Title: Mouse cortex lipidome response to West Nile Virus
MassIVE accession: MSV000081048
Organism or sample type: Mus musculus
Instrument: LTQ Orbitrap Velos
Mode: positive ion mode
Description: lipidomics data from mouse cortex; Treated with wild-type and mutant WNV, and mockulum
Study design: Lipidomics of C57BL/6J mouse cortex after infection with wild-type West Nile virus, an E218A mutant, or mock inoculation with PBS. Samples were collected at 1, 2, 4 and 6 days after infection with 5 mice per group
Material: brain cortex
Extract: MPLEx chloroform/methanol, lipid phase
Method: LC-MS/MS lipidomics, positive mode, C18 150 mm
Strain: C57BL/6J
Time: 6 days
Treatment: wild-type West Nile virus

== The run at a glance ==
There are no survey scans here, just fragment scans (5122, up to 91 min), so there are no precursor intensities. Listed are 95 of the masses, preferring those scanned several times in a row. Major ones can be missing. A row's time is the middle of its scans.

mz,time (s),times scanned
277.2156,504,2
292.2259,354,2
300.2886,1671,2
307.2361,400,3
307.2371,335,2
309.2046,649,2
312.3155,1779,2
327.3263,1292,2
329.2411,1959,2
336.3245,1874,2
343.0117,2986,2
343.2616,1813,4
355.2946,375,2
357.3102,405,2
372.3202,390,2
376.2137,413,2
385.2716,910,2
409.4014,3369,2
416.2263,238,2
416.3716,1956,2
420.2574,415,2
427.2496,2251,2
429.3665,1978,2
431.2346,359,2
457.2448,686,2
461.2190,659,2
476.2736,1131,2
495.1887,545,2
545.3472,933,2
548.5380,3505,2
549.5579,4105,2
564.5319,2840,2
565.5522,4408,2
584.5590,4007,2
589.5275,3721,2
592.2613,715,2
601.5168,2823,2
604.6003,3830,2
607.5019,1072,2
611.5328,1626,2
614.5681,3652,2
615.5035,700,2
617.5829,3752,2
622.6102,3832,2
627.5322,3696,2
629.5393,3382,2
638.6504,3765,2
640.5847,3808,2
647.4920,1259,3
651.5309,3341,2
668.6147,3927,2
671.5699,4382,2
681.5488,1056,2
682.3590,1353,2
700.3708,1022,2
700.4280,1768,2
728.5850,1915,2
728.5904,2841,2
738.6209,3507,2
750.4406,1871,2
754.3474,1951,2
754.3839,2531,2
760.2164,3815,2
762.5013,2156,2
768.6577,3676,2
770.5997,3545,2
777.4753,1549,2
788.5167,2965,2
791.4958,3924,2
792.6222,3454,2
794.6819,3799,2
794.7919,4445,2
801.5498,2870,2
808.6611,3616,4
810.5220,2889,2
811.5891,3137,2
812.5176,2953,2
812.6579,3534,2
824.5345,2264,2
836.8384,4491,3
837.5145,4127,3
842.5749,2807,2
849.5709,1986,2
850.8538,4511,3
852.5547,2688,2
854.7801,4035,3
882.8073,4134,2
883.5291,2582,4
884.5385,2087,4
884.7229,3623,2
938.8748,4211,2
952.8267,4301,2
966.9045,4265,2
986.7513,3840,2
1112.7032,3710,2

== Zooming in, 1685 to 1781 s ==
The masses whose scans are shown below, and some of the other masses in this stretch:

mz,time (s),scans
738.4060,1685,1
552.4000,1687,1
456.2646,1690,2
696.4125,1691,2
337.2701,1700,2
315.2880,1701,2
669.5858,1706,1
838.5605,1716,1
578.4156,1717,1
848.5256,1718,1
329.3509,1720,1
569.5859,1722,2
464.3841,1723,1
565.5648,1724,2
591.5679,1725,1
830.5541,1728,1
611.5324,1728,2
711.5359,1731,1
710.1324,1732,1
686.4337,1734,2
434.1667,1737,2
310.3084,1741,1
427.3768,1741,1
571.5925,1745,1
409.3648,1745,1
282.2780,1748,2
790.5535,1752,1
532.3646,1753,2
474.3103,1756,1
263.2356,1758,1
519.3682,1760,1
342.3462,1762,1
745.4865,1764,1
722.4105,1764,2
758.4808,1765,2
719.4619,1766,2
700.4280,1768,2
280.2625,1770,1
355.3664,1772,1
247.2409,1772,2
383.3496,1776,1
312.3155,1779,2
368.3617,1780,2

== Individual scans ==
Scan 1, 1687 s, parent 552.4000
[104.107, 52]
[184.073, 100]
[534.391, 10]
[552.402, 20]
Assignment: Level 3: LPC 20:0 | C28H58NO7P | [M+H]+. Branching and the place of the chain on the backbone are not determined.
Peak assignments: 552.402: C28H59NO7P+ (precursor) | 534.391: C28H57NO6P+ | 184.073: C5H15NO4P+ | 104.107: C5H14NO+

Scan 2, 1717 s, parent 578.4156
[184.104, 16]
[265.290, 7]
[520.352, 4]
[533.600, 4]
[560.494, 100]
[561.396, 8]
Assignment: The ion is C30H61NO7P+. This scan alone may not settle the call. Much of the strong signal is not assigned to this ion.

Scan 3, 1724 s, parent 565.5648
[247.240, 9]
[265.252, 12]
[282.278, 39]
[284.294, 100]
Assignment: The ion is C36H73N2O2+. (p = 0.97).
Peak assignments: 284.294: C18H38NO+ | 282.278: C18H36NO+ | 265.252: C18H33O+ | 247.240: C18H31+

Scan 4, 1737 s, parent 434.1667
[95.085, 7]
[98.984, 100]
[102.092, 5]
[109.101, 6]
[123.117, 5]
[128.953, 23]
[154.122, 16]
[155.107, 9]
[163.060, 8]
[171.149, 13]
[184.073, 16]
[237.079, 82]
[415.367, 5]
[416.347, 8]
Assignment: Small ions: 171.149 C9H19N2O+, 155.107 C9H15O2+, 154.122 C9H16NO+, 123.117 C9H15+, 109.101 C8H13+, 95.085 C7H11+. Tentative formulas, best first: C18H29ClN3O7+ 0.08. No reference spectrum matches.

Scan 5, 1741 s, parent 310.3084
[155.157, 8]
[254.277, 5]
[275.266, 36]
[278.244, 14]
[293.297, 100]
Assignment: Tentative composition C20H40NO+. This scan alone may not settle the call. Much of the strong signal is not assigned to this ion.

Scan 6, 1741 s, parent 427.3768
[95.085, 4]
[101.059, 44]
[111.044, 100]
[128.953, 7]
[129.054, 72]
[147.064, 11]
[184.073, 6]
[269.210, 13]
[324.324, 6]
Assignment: Likely formula C26H50O4 ([M+H]+, ion C26H51O4+). (p = 0.97).
Structure candidates for C26H50O4 [M+H]+, most likely first: 21% bis(8-methylnonyl) hexanedioate, CC(C)CCCCCCCOC(=O)CCCCC(=O)OCCCCCCCC(C)C | 8% didecyl hexanedioate, CCCCCCCCCCOC(=O)CCCCC(=O)OCCCCCCCCCC | 3% bis(5-methyl-2-propan-2-ylhexyl) hexanedioate, CC(C)CCC(COC(=O)CCCCC(=O)OCC(CCC(C)C)C(C)C)C(C)C | 68% something else
Peak assignments: 269.210: C16H29O3+ | 147.064: C6H11O4+ | 129.054: C6H9O3+ | 111.044: C6H7O2+ | 101.059: C5H9O2+ | 95.085: C7H11+

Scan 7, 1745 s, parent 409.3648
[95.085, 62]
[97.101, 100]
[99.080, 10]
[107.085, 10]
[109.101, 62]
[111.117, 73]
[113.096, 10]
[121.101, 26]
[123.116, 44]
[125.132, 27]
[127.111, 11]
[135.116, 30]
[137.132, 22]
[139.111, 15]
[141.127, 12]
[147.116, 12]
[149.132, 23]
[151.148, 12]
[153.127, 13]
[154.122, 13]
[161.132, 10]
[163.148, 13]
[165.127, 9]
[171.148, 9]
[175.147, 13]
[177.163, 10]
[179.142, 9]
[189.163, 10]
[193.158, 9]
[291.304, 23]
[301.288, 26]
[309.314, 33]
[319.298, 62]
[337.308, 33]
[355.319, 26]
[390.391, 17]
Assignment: The ion is C26H49O3+. (p = 0.93).
Peak assignments: 355.319: C22H43O3+ | 337.308: C22H41O2+ | 319.298: C22H39O+ | 309.314: C21H41O+ | 291.304: C21H39+ | 193.158: C13H21O+ | 189.163: C14H21+ | 179.142: C12H19O+ | 177.163: C13H21+ | 175.147: C13H19+ | 165.127: C11H17O+ | 163.148: C12H19+ | 161.132: C12H17+ | 153.127: C10H17O+ | 151.148: C11H19+ | 149.132: C11H17+ | 147.116: C11H15+ | 141.127: C9H17O+ | 139.111: C9H15O+ | 137.132: C10H17+ | 135.116: C10H15+ | 127.111: C8H15O+ | 125.132: C9H17+ | 123.116: C9H15+ | 121.101: C9H13+ | 113.096: C7H13O+ | 111.117: C8H15+ | 109.101: C8H13+ | 107.085: C8H11+ | 99.080: C6H11O+ | 97.101: C7H13+ | 95.085: C7H11+

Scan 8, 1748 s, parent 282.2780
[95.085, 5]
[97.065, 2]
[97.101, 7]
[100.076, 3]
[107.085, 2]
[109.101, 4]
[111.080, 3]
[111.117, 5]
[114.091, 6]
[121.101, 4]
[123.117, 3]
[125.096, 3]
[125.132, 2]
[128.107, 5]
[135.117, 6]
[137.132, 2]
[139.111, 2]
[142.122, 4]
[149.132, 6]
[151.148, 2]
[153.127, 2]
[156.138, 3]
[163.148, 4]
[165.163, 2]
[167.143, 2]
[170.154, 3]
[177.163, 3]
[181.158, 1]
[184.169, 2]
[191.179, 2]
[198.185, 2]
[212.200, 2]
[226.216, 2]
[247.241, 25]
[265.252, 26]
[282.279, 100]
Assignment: A weak lead: FA 18:1 amide, C18H35NO, [M+H]+. (p = 0.50).
Peak assignments: 282.279: C18H36NO+ (precursor) | 265.252: C18H33O+ | 247.241: C18H31+ | 226.216: C14H28NO+ | 212.200: C13H26NO+ | 198.185: C12H24NO+ | 184.169: C11H22NO+ | 181.158: C12H21O+ | 170.154: C10H20NO+ | 167.143: C11H19O+ | 165.163: C12H21+ | 156.138: C9H18NO+ | 153.127: C10H17O+ | 151.148: C11H19+ | 149.132: C11H17+ | 142.122: C8H16NO+ | 139.111: C9H15O+ | 137.132: C10H17+ | 135.117: C10H15+ | 128.107: C7H14NO+ | 125.132: C9H17+ | 125.096: C8H13O+ | 123.117: C9H15+ | 121.101: C9H13+ | 114.091: C6H12NO+ | 111.117: C8H15+ | 111.080: C7H11O+ | 109.101: C8H13+ | 107.085: C8H11+ | 100.076: C5H10NO+ | 97.101: C7H13+ | 97.065: C6H9O+ | 95.085: C7H11+

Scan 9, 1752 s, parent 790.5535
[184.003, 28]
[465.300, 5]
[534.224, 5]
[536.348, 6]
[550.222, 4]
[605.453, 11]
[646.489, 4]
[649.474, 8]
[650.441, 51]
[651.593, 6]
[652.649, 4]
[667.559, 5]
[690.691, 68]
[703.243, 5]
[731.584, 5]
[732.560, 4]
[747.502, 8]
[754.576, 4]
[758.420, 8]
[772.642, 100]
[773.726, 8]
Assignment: Tentative composition C42H81NO10P+. This scan alone may not settle the call. Much of the strong signal is not assigned to this ion.

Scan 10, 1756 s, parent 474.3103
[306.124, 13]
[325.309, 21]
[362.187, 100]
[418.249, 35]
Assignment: Tentative composition C28H45NO3P+. This scan alone may not settle the call. (p = 0.71).
Structure candidates for C28H44NO3P [M+H]+, most likely first: 11% CC(C)(C)c1ccc(OP(N)(=O)Oc2ccc(C(C)(C)C)cc2C(C)(C)C)c(C(C)(C)C)c1 (in silico) | 89% something else
Peak assignments: 418.249: C24H37NO3P+ | 362.187: C20H29NO3P+ | 306.124: C16H21NO3P+

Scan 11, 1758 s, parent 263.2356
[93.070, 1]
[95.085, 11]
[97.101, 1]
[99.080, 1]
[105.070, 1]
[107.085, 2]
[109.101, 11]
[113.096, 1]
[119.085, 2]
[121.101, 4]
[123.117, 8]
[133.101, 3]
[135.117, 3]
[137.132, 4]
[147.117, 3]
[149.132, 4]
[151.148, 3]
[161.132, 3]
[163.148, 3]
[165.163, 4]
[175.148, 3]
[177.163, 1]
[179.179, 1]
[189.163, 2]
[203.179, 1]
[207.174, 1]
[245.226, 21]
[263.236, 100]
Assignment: The ion is C18H31O+. (p = 1.00).
Peak assignments: 263.236: C18H31O+ (precursor) | 245.226: C18H29+ | 207.174: C14H23O+ | 203.179: C15H23+ | 189.163: C14H21+ | 179.179: C13H23+ | 177.163: C13H21+ | 175.148: C13H19+ | 165.163: C12H21+ | 163.148: C12H19+ | 161.132: C12H17+ | 151.148: C11H19+ | 149.132: C11H17+ | 147.117: C11H15+ | 137.132: C10H17+ | 135.117: C10H15+ | 133.101: C10H13+ | 123.117: C9H15+ | 121.101: C9H13+ | 119.085: C9H11+ | 113.096: C7H13O+ | 109.101: C8H13+ | 107.085: C8H11+ | 105.070: C8H9+ | 99.080: C6H11O+ | 97.101: C7H13+ | 95.085: C7H11+ | 93.070: C7H9+

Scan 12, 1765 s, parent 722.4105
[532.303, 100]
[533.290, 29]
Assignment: Tentatively Antioxidant TH-1790, Cc1cc(C(C)(C)C)c(O)c(C)c1Cn1c(=O)n(Cc2c(C)cc(C(C)(C)C)c(O)c2C)c(=O)n(Cc2c(C)cc(C(C)(C)C)c(O)c2C)c1=O (C42H57N3O6, [M+Na]+). This scan alone may not settle the call. (p = 0.53).
Structure candidates for C42H57N3O6 [M+Na]+, most likely first: 53% Antioxidant TH-1790, Cc1cc(C(C)(C)C)c(O)c(C)c1Cn1c(=O)n(Cc2c(C)cc(C(C)(C)C)c(O)c2C)c(=O)n(Cc2c(C)cc(C(C)(C)C)c(O)c2C)c1=O | 3% CCc1cc(Cn2c(=O)n(Cc3cc(CC)c(O)c(C(C)(C)C)c3)c(=O)n(Cc3cc(CC)c(O)c(C(C)(C)C)c3)c2=O)cc(C(C)(C)C)c1O | 3% CC(C)c1cc(Cn2c(=O)n(Cc3cc(C(C)C)c(O)c(C(C)C)c3)c(=O)n(Cc3cc(C(C)C)c(O)c(C(C)C)c3)c2=O)cc(C(C)C)c1O | 41% something else
Peak assignments: 533.290: C33H41O6+

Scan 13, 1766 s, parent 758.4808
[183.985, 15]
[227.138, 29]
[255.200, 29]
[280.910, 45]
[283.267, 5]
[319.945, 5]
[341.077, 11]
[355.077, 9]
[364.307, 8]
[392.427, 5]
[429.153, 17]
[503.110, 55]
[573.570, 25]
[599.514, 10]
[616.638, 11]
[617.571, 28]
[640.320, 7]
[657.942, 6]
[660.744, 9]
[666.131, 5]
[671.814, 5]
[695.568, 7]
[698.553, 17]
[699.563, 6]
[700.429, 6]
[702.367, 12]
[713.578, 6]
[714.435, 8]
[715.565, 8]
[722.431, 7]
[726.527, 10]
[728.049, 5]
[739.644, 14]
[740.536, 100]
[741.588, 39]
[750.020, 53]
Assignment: Tentative composition C44H64N5O6+. This ion alone may not settle the call. Much of the strong signal is not assigned to this ion.

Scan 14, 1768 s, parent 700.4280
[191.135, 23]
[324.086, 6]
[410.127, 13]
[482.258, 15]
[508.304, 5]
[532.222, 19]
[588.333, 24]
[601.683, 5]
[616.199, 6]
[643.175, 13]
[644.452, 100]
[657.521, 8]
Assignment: Comes out with scan 12, and together they fit one molecule, C42H57N3O6, as [M+Na]+ there and [M+H]+ here. That would make the ion C42H58N3O6+.

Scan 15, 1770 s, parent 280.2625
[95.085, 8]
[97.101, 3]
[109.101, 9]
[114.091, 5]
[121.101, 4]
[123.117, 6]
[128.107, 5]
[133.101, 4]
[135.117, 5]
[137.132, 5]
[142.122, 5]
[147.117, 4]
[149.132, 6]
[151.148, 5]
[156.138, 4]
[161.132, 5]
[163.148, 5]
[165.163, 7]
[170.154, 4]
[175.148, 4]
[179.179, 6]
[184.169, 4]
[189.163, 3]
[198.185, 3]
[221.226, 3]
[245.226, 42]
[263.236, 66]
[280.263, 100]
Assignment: The ion is C18H34NO+. (p = 1.00).
Peak assignments: 280.263: C18H34NO+ (precursor) | 263.236: C18H31O+ | 245.226: C18H29+ | 221.226: C16H29+ | 198.185: C12H24NO+ | 184.169: C11H22NO+ | 179.179: C13H23+ | 170.154: C10H20NO+ | 165.163: C12H21+ | 163.148: C12H19+ | 156.138: C9H18NO+ | 151.148: C11H19+ | 149.132: C11H17+ | 147.117: C11H15+ | 142.122: C8H16NO+ | 137.132: C10H17+ | 135.117: C10H15+ | 133.101: C10H13+ | 128.107: C7H14NO+ | 123.117: C9H15+ | 121.101: C9H13+ | 114.091: C6H12NO+ | 109.101: C8H13+ | 97.101: C7H13+ | 95.085: C7H11+

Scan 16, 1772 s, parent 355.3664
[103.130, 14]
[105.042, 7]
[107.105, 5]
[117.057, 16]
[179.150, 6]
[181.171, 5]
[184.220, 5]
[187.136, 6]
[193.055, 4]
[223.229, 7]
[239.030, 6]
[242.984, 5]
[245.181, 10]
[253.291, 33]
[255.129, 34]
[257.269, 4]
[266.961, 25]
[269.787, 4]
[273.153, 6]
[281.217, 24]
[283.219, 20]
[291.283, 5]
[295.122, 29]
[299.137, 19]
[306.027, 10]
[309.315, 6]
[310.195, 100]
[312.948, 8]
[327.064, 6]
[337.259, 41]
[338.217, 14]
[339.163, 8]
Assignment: Likely siloxane background ion. This scan alone may not settle the call. (p = 0.93)

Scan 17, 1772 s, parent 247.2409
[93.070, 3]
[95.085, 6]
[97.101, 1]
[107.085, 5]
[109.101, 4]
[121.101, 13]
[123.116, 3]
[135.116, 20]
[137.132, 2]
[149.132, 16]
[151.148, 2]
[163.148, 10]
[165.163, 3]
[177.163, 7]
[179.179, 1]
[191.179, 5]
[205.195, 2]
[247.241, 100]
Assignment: The ion is C18H31+. (p = 1.00).
Peak assignments: 247.241: C18H31+ (precursor) | 205.195: C15H25+ | 191.179: C14H23+ | 179.179: C13H23+ | 177.163: C13H21+ | 165.163: C12H21+ | 163.148: C12H19+ | 151.148: C11H19+ | 149.132: C11H17+ | 137.132: C10H17+ | 135.116: C10H15+ | 123.116: C9H15+ | 121.101: C9H13+ | 109.101: C8H13+ | 107.085: C8H11+ | 97.101: C7H13+ | 95.085: C7H11+ | 93.070: C7H9+

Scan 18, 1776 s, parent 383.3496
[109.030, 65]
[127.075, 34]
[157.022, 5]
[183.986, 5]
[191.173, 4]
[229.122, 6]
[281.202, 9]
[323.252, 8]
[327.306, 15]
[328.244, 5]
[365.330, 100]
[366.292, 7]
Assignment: Tentative composition C24H47O3+. This scan alone may not settle the call.

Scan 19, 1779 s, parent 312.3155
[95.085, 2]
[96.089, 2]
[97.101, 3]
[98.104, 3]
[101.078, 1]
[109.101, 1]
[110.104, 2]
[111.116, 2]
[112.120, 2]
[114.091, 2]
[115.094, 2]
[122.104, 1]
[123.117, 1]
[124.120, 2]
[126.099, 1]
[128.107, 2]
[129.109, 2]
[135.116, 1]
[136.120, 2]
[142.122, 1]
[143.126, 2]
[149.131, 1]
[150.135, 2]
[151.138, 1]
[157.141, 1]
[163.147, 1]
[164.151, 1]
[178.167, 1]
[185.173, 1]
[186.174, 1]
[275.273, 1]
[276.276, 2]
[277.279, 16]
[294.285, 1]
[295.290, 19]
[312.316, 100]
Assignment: Neutral losses: NH3 to 295.290, H2O + NH3 to 277.279. Small ions: 111.116 C8H15+, 109.101 C8H13+, 97.101 C7H13+, 95.085 C7H11+. No formula scored well. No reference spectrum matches.

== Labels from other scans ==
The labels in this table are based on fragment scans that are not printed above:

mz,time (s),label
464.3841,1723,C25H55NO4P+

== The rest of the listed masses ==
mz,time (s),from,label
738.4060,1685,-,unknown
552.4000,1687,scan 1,"LPC 20:0, C28H58NO7P [M+H]+"
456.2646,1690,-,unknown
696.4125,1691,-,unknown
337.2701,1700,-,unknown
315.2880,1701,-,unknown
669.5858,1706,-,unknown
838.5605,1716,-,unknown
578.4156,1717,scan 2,probably C30H61NO7P+ (the spectrum may be mixed)
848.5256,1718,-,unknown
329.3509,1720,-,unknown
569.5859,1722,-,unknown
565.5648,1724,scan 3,C36H73N2O2+
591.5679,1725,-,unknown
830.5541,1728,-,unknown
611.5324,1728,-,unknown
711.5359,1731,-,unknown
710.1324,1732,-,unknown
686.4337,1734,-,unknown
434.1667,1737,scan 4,unknown
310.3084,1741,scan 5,tentatively C20H40NO+ (the spectrum may be mixed)
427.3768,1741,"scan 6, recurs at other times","probably C26H50O4 [M+H]+ (perhaps background, or a peak's tail)"
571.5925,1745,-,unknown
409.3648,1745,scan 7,C26H49O3+
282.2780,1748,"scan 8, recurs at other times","tentatively FA 18:1 amide, C18H35NO [M+H]+, usually a lab contaminant (perhaps background, or a peak's tail)"
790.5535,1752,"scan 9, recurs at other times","tentatively C42H81NO10P+ (the spectrum may be mixed) (perhaps background, or a peak's tail)"
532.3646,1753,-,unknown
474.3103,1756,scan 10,tentatively C28H45NO3P+
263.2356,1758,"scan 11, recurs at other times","C18H31O+ (perhaps background, or a peak's tail)"
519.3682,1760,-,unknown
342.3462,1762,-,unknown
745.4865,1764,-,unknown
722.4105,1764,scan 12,"tentatively Antioxidant TH-1790, C42H57N3O6 [M+Na]+, usually a lab contaminant"
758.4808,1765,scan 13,tentatively C44H64N5O6+ (the spectrum may be mixed)
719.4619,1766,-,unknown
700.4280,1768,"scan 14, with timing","probably [M+H]+ of the molecule that gives 722.4105 (tentatively Antioxidant TH-1790), usually a lab contaminant"
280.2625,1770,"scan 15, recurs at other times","C18H34NO+ (perhaps background, or a peak's tail)"
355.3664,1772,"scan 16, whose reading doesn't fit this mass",unknown
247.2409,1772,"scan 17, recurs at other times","C18H31+ (perhaps background, or a peak's tail)"
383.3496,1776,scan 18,tentatively C24H47O3+
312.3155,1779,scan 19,unknown
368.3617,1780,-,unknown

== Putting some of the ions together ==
- At 1764 s, 2 masses probably come from one molecule, tentatively Antioxidant TH-1790 (C42H57N3O6), usually a lab contaminant: 722.4105 [M+Na]+ and 700.4280 [M+H]+.